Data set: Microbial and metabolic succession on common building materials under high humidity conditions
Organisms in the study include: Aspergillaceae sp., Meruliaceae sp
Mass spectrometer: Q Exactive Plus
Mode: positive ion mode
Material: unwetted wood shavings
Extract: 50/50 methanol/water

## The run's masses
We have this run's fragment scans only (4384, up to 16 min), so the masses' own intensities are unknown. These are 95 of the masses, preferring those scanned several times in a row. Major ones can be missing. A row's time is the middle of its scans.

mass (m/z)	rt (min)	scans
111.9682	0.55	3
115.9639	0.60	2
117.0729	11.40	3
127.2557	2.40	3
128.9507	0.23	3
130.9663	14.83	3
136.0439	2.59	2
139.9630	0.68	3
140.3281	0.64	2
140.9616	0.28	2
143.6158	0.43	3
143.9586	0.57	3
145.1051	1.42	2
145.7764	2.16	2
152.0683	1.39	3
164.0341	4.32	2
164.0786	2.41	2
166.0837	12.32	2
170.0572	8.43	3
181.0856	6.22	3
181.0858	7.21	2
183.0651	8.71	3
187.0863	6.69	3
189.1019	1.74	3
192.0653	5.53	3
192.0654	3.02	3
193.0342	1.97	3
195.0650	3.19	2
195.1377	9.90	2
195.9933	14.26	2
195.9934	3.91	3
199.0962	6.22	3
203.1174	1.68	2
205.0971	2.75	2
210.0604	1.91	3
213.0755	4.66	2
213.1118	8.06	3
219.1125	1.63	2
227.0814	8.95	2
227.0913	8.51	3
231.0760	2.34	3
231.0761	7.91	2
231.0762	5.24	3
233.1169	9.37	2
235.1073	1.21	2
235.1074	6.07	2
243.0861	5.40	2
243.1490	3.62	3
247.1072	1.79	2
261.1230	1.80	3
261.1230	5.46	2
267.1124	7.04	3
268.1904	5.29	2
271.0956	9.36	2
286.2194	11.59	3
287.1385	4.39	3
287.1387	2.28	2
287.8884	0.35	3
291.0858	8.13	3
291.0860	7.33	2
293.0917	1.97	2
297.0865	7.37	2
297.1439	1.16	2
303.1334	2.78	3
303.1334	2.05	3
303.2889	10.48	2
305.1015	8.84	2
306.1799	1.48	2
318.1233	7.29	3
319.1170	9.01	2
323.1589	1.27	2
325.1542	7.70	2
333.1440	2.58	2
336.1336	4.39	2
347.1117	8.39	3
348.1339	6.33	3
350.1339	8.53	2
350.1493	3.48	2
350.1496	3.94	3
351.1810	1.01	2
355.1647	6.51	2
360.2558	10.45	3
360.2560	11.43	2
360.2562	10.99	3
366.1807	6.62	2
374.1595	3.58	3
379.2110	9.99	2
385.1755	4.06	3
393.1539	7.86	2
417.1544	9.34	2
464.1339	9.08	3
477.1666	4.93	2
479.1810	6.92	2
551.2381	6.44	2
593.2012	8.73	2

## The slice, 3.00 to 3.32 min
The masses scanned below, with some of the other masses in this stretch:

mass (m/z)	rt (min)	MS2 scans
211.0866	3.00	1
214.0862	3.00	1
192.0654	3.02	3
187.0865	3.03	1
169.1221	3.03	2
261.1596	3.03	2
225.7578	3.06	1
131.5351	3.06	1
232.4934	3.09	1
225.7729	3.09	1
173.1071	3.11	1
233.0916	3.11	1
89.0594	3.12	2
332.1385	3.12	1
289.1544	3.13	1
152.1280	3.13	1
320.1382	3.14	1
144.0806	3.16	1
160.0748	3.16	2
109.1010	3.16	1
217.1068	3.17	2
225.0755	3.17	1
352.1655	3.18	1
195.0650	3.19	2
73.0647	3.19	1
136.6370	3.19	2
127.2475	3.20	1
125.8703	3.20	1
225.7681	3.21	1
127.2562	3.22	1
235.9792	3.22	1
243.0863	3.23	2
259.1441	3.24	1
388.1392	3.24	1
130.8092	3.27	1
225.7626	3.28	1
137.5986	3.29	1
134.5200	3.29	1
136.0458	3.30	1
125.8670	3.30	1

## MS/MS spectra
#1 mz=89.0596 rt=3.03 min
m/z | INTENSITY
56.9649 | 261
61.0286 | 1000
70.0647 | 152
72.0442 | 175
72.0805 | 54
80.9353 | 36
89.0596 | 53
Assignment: Losses from the precursor: C2H4 to 61.0286. Fragments with one fitting formula: 61.0286 C2H5O2+. No confident formula. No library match.

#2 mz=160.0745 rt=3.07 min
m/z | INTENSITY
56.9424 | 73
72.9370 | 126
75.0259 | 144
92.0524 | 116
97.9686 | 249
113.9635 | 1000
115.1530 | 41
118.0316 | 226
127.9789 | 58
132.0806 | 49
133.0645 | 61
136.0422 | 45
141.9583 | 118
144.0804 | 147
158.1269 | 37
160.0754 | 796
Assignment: Ion formula probably C10H10NO+. Possibly formed in the source. Much of the strong signal is not assigned to this ion.

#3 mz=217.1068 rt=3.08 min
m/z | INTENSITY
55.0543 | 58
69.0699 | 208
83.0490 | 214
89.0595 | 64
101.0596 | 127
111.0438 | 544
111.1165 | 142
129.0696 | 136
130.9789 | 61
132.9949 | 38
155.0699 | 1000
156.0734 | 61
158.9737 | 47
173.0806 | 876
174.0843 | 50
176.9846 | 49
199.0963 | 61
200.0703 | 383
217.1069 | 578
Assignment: [M+H]+ of C10H16O5; best candidate, uncertain: Lactone G (AA-DEG), O=C1CCCCC(=O)OCCOCCO1. (p = 0.60).
Possible structures for C10H16O5 [M+H]+ (probability): Lactone G (AA-DEG), O=C1CCCCC(=O)OCCOCCO1 0.60 | something else 0.40
Annotated peaks: m/z 217.1069 C10H17O5+ precursor | m/z 199.0963 C10H15O4+ | m/z 173.0806 C8H13O4+ | m/z 155.0699 C8H11O3+ | m/z 111.1165 C8H15+ | m/z 111.0438 C6H7O2+ | m/z 101.0596 C5H9O2+ | m/z 89.0595 C4H9O2+ | m/z 83.0490 C5H7O+ | m/z 69.0699 C5H9+ | m/z 55.0543 C4H7+

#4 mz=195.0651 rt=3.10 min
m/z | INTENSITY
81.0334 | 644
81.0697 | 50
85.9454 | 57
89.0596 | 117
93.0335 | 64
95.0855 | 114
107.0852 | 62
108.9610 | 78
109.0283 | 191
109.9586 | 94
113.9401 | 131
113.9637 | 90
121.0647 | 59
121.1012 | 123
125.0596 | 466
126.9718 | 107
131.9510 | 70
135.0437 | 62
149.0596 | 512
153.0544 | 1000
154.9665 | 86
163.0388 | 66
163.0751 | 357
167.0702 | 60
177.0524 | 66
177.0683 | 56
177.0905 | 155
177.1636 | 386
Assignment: Likely formula C10H10O4 ([M+H]+, ion C10H11O4+). (p = 0.78).
Annotated peaks: m/z 167.0702 C9H11O3+ | m/z 163.0388 C9H7O3+ | m/z 153.0544 C8H9O3+ | m/z 149.0596 C9H9O2+ | m/z 135.0437 C8H7O2+ | m/z 125.0596 C7H9O2+ | m/z 121.0647 C8H9O+ | m/z 109.0283 C6H5O2+ | m/z 107.0852 C8H11+ | m/z 95.0855 C7H11+ | m/z 93.0335 C6H5O+ | m/z 81.0697 C6H9+ | m/z 81.0334 C5H5O+

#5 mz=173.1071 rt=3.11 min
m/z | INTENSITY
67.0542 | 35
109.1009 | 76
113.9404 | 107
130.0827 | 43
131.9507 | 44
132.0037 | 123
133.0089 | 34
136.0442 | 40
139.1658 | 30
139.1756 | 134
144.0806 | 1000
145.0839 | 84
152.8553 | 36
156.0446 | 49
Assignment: Ion formula C11H13N2+; adduct and structure open. (p = 0.93).
Annotated peaks: m/z 144.0806 C10H10N+

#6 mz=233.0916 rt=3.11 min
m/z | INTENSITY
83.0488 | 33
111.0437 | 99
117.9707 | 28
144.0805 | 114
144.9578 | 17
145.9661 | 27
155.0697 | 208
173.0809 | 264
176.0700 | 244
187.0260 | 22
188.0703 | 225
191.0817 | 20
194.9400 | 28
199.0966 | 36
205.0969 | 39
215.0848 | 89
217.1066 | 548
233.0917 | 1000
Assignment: Ion formula C12H13N2O3+; adduct and structure open. This ion alone may not settle the call.

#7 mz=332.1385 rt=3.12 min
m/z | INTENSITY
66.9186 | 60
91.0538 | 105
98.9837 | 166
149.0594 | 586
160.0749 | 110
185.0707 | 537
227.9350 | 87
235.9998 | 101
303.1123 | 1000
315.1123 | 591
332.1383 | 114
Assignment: Level 4: C20H17N3O2 | [M+H]+.
Annotated peaks: m/z 332.1383 C20H18N3O2+ precursor | m/z 315.1123 C20H15N2O2+ | m/z 303.1123 C19H15N2O2+ | m/z 185.0707 C11H9N2O+ | m/z 160.0749 C10H10NO+ | m/z 149.0594 C9H9O2+ | m/z 91.0538 C7H7+

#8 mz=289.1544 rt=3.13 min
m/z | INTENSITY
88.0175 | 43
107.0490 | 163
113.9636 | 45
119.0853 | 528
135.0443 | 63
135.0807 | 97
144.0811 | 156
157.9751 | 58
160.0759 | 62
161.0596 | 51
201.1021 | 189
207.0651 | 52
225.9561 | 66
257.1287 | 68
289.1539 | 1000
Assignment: Ion C16H21N2O3+; neutral C16H20N2O3, RDBE 8; structure open.
Annotated peaks: m/z 289.1539 C16H21N2O3+ precursor | m/z 257.1287 C15H17N2O2+ | m/z 201.1021 C12H13N2O+ | m/z 161.0596 C10H9O2+ | m/z 160.0759 C10H10NO+ | m/z 144.0811 C10H10N+ | m/z 135.0807 C9H11O+ | m/z 135.0443 C8H7O2+ | m/z 119.0853 C9H11+ | m/z 107.0490 C7H7O+

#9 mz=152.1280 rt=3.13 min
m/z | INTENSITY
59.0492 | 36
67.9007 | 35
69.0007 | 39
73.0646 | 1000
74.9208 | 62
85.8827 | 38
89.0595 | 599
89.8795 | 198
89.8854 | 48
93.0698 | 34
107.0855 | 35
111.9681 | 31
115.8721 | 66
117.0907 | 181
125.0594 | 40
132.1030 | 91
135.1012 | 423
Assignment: Likely 2-(2-Ethoxyethoxy)ethanol, CCOCCOCCO (C6H14O3, [M+NH4]+). (p = 0.79).
Possible structures for C6H14O3 [M+NH4]+ (probability): 2-(2-Ethoxyethoxy)ethanol, CCOCCOCCO 0.79 | something else 0.21
Annotated peaks: m/z 135.1012 C6H15O3+ | m/z 117.0907 C6H13O2+ | m/z 89.0595 C4H9O2+ | m/z 73.0646 C4H9O+ (piece *CCOCC)

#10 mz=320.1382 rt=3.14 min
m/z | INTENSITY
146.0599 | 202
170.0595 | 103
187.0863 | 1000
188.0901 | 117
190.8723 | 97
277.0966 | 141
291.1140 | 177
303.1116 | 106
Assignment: Ion formula probably C19H18N3O2+. (p = 0.59).
Annotated peaks: m/z 303.1116 C19H15N2O2+ | m/z 277.0966 C17H13N2O2+ | m/z 187.0863 C11H11N2O+ | m/z 170.0595 C11H8NO+ | m/z 146.0599 C9H8NO+

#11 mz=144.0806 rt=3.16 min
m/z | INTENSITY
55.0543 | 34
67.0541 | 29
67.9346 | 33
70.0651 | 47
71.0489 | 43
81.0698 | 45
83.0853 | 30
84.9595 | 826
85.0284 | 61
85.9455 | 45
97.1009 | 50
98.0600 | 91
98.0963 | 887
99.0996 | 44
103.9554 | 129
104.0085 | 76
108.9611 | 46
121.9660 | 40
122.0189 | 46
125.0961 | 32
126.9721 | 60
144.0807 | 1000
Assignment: Ion formula probably C10H10N+.

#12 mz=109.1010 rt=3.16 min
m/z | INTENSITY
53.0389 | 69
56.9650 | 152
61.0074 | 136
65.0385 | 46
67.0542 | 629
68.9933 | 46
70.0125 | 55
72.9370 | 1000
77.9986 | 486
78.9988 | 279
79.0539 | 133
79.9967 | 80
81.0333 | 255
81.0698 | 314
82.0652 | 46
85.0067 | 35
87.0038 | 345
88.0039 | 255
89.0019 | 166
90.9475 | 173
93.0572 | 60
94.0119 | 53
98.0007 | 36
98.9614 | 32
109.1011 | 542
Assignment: Ion formula probably C8H13+. Possibly formed in the source. Much of the strong signal is not assigned to this ion.

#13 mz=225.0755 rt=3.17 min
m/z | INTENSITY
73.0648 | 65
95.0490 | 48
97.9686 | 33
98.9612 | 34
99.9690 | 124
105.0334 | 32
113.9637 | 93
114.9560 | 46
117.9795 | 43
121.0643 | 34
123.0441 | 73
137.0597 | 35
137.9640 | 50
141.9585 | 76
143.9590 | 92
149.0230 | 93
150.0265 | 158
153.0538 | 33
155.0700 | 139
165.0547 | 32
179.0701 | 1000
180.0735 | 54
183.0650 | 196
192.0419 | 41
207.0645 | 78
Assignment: Likely formula C11H12O5 ([M+H]+, ion C11H13O5+). (p = 0.95).
Annotated peaks: m/z 207.0645 C11H11O4+ | m/z 183.0650 C9H11O4+ | m/z 179.0701 C10H11O3+ | m/z 155.0700 C8H11O3+ | m/z 149.0230 C8H5O3+ | m/z 123.0441 C7H7O2+ | m/z 95.0490 C6H7O+ | m/z 73.0648 C4H9O+

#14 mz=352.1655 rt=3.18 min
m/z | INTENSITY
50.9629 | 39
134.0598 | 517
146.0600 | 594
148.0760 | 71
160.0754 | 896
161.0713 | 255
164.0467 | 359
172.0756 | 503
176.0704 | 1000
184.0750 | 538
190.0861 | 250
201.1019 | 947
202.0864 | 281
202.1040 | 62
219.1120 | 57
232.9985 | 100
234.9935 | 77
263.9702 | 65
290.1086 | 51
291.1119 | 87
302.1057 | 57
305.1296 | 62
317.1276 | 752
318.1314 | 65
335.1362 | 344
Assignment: Ion C20H22N3O3+; neutral C20H21N3O3, RDBE 12; structure open.
Annotated peaks: m/z 317.1276 C20H17N2O2+ | m/z 291.1119 C18H15N2O2+ | m/z 219.1120 C12H15N2O2+ | m/z 202.0864 C12H12NO2+ | m/z 201.1019 C12H13N2O+ | m/z 190.0861 C11H12NO2+ | m/z 184.0750 C12H10NO+ | m/z 176.0704 C10H10NO2+ | m/z 172.0756 C11H10NO+ | m/z 164.0467 C9H8O3+• | m/z 161.0713 C9H9N2O+ | m/z 160.0754 C10H10NO+ | m/z 148.0760 C9H10NO+ | m/z 146.0600 C9H8NO+ | m/z 134.0598 C8H8NO+

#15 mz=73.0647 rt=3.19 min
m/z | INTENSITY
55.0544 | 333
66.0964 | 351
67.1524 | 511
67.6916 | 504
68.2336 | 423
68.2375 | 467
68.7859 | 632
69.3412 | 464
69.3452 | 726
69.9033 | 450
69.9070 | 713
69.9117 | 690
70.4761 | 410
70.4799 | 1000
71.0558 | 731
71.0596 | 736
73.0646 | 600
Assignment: Ion formula probably C4H9O+. Possibly formed in the source.

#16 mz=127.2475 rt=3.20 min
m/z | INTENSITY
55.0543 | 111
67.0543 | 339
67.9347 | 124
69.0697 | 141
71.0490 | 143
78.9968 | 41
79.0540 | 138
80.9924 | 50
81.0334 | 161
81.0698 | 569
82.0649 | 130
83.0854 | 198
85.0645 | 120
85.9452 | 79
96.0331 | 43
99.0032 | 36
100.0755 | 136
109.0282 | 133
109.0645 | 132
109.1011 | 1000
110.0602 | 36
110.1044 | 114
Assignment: No confident formula. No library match.

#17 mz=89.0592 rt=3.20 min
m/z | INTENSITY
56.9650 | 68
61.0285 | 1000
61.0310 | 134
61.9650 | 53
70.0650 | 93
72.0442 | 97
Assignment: Ion formula C4H9O2+; adduct and structure open. Possibly formed in the source. (p = 0.98).
Annotated peaks: m/z 61.0285 C2H5O2+

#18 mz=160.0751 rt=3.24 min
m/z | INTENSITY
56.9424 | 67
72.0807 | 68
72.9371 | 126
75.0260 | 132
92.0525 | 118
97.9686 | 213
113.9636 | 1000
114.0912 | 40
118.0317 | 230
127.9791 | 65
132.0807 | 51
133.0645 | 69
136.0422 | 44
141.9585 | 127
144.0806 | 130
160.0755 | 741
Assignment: Ion formula probably C10H10NO+. Possibly formed in the source. Much of the strong signal is not assigned to this ion.

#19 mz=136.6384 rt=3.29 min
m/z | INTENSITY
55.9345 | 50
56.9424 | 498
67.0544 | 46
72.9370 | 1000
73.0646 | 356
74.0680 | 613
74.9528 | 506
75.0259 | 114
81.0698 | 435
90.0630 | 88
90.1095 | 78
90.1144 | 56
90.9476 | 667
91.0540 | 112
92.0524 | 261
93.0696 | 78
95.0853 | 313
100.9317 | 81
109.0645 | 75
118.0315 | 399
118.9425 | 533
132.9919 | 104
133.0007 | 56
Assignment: No confident formula. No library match.

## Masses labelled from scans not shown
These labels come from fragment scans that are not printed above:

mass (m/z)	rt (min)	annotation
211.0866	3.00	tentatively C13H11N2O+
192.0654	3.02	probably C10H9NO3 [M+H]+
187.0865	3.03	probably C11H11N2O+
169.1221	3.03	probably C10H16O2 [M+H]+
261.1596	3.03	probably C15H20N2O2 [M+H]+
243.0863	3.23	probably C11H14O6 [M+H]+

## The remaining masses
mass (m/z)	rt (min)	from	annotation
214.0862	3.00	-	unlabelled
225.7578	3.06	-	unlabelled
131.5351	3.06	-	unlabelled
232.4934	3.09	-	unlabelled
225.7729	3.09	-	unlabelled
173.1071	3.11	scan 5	C11H13N2+
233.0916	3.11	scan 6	probably C12H13N2O3+
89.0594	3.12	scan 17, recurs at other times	C4H9O2+ (perhaps background, or a peak's tail)
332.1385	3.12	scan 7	probably C20H17N3O2 [M+H]+
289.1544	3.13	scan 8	C16H21N2O3+
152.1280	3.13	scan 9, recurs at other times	likely 2-(2-Ethoxyethoxy)ethanol, C6H14O3 [M+NH4]+, usually a lab contaminant (perhaps background, or a peak's tail)
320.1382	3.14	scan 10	tentatively C19H18N3O2+
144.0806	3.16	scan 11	tentatively C10H10N+
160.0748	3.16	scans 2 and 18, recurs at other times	tentatively C10H10NO+ (the spectrum may be mixed) (perhaps background, or a peak's tail)
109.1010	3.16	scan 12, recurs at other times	tentatively C8H13+ (the spectrum may be mixed) (perhaps background, or a peak's tail)
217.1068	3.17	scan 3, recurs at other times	tentatively Lactone G (AA-DEG), C10H16O5 [M+H]+, usually a lab contaminant (perhaps background, or a peak's tail)
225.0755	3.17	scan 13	probably C11H12O5 [M+H]+
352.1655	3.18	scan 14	C20H22N3O3+
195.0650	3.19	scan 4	probably C10H10O4 [M+H]+
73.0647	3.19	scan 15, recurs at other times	tentatively C4H9O+ (perhaps background, or a peak's tail)
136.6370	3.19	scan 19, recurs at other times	unlabelled (perhaps background, or a peak's tail)
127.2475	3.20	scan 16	unlabelled
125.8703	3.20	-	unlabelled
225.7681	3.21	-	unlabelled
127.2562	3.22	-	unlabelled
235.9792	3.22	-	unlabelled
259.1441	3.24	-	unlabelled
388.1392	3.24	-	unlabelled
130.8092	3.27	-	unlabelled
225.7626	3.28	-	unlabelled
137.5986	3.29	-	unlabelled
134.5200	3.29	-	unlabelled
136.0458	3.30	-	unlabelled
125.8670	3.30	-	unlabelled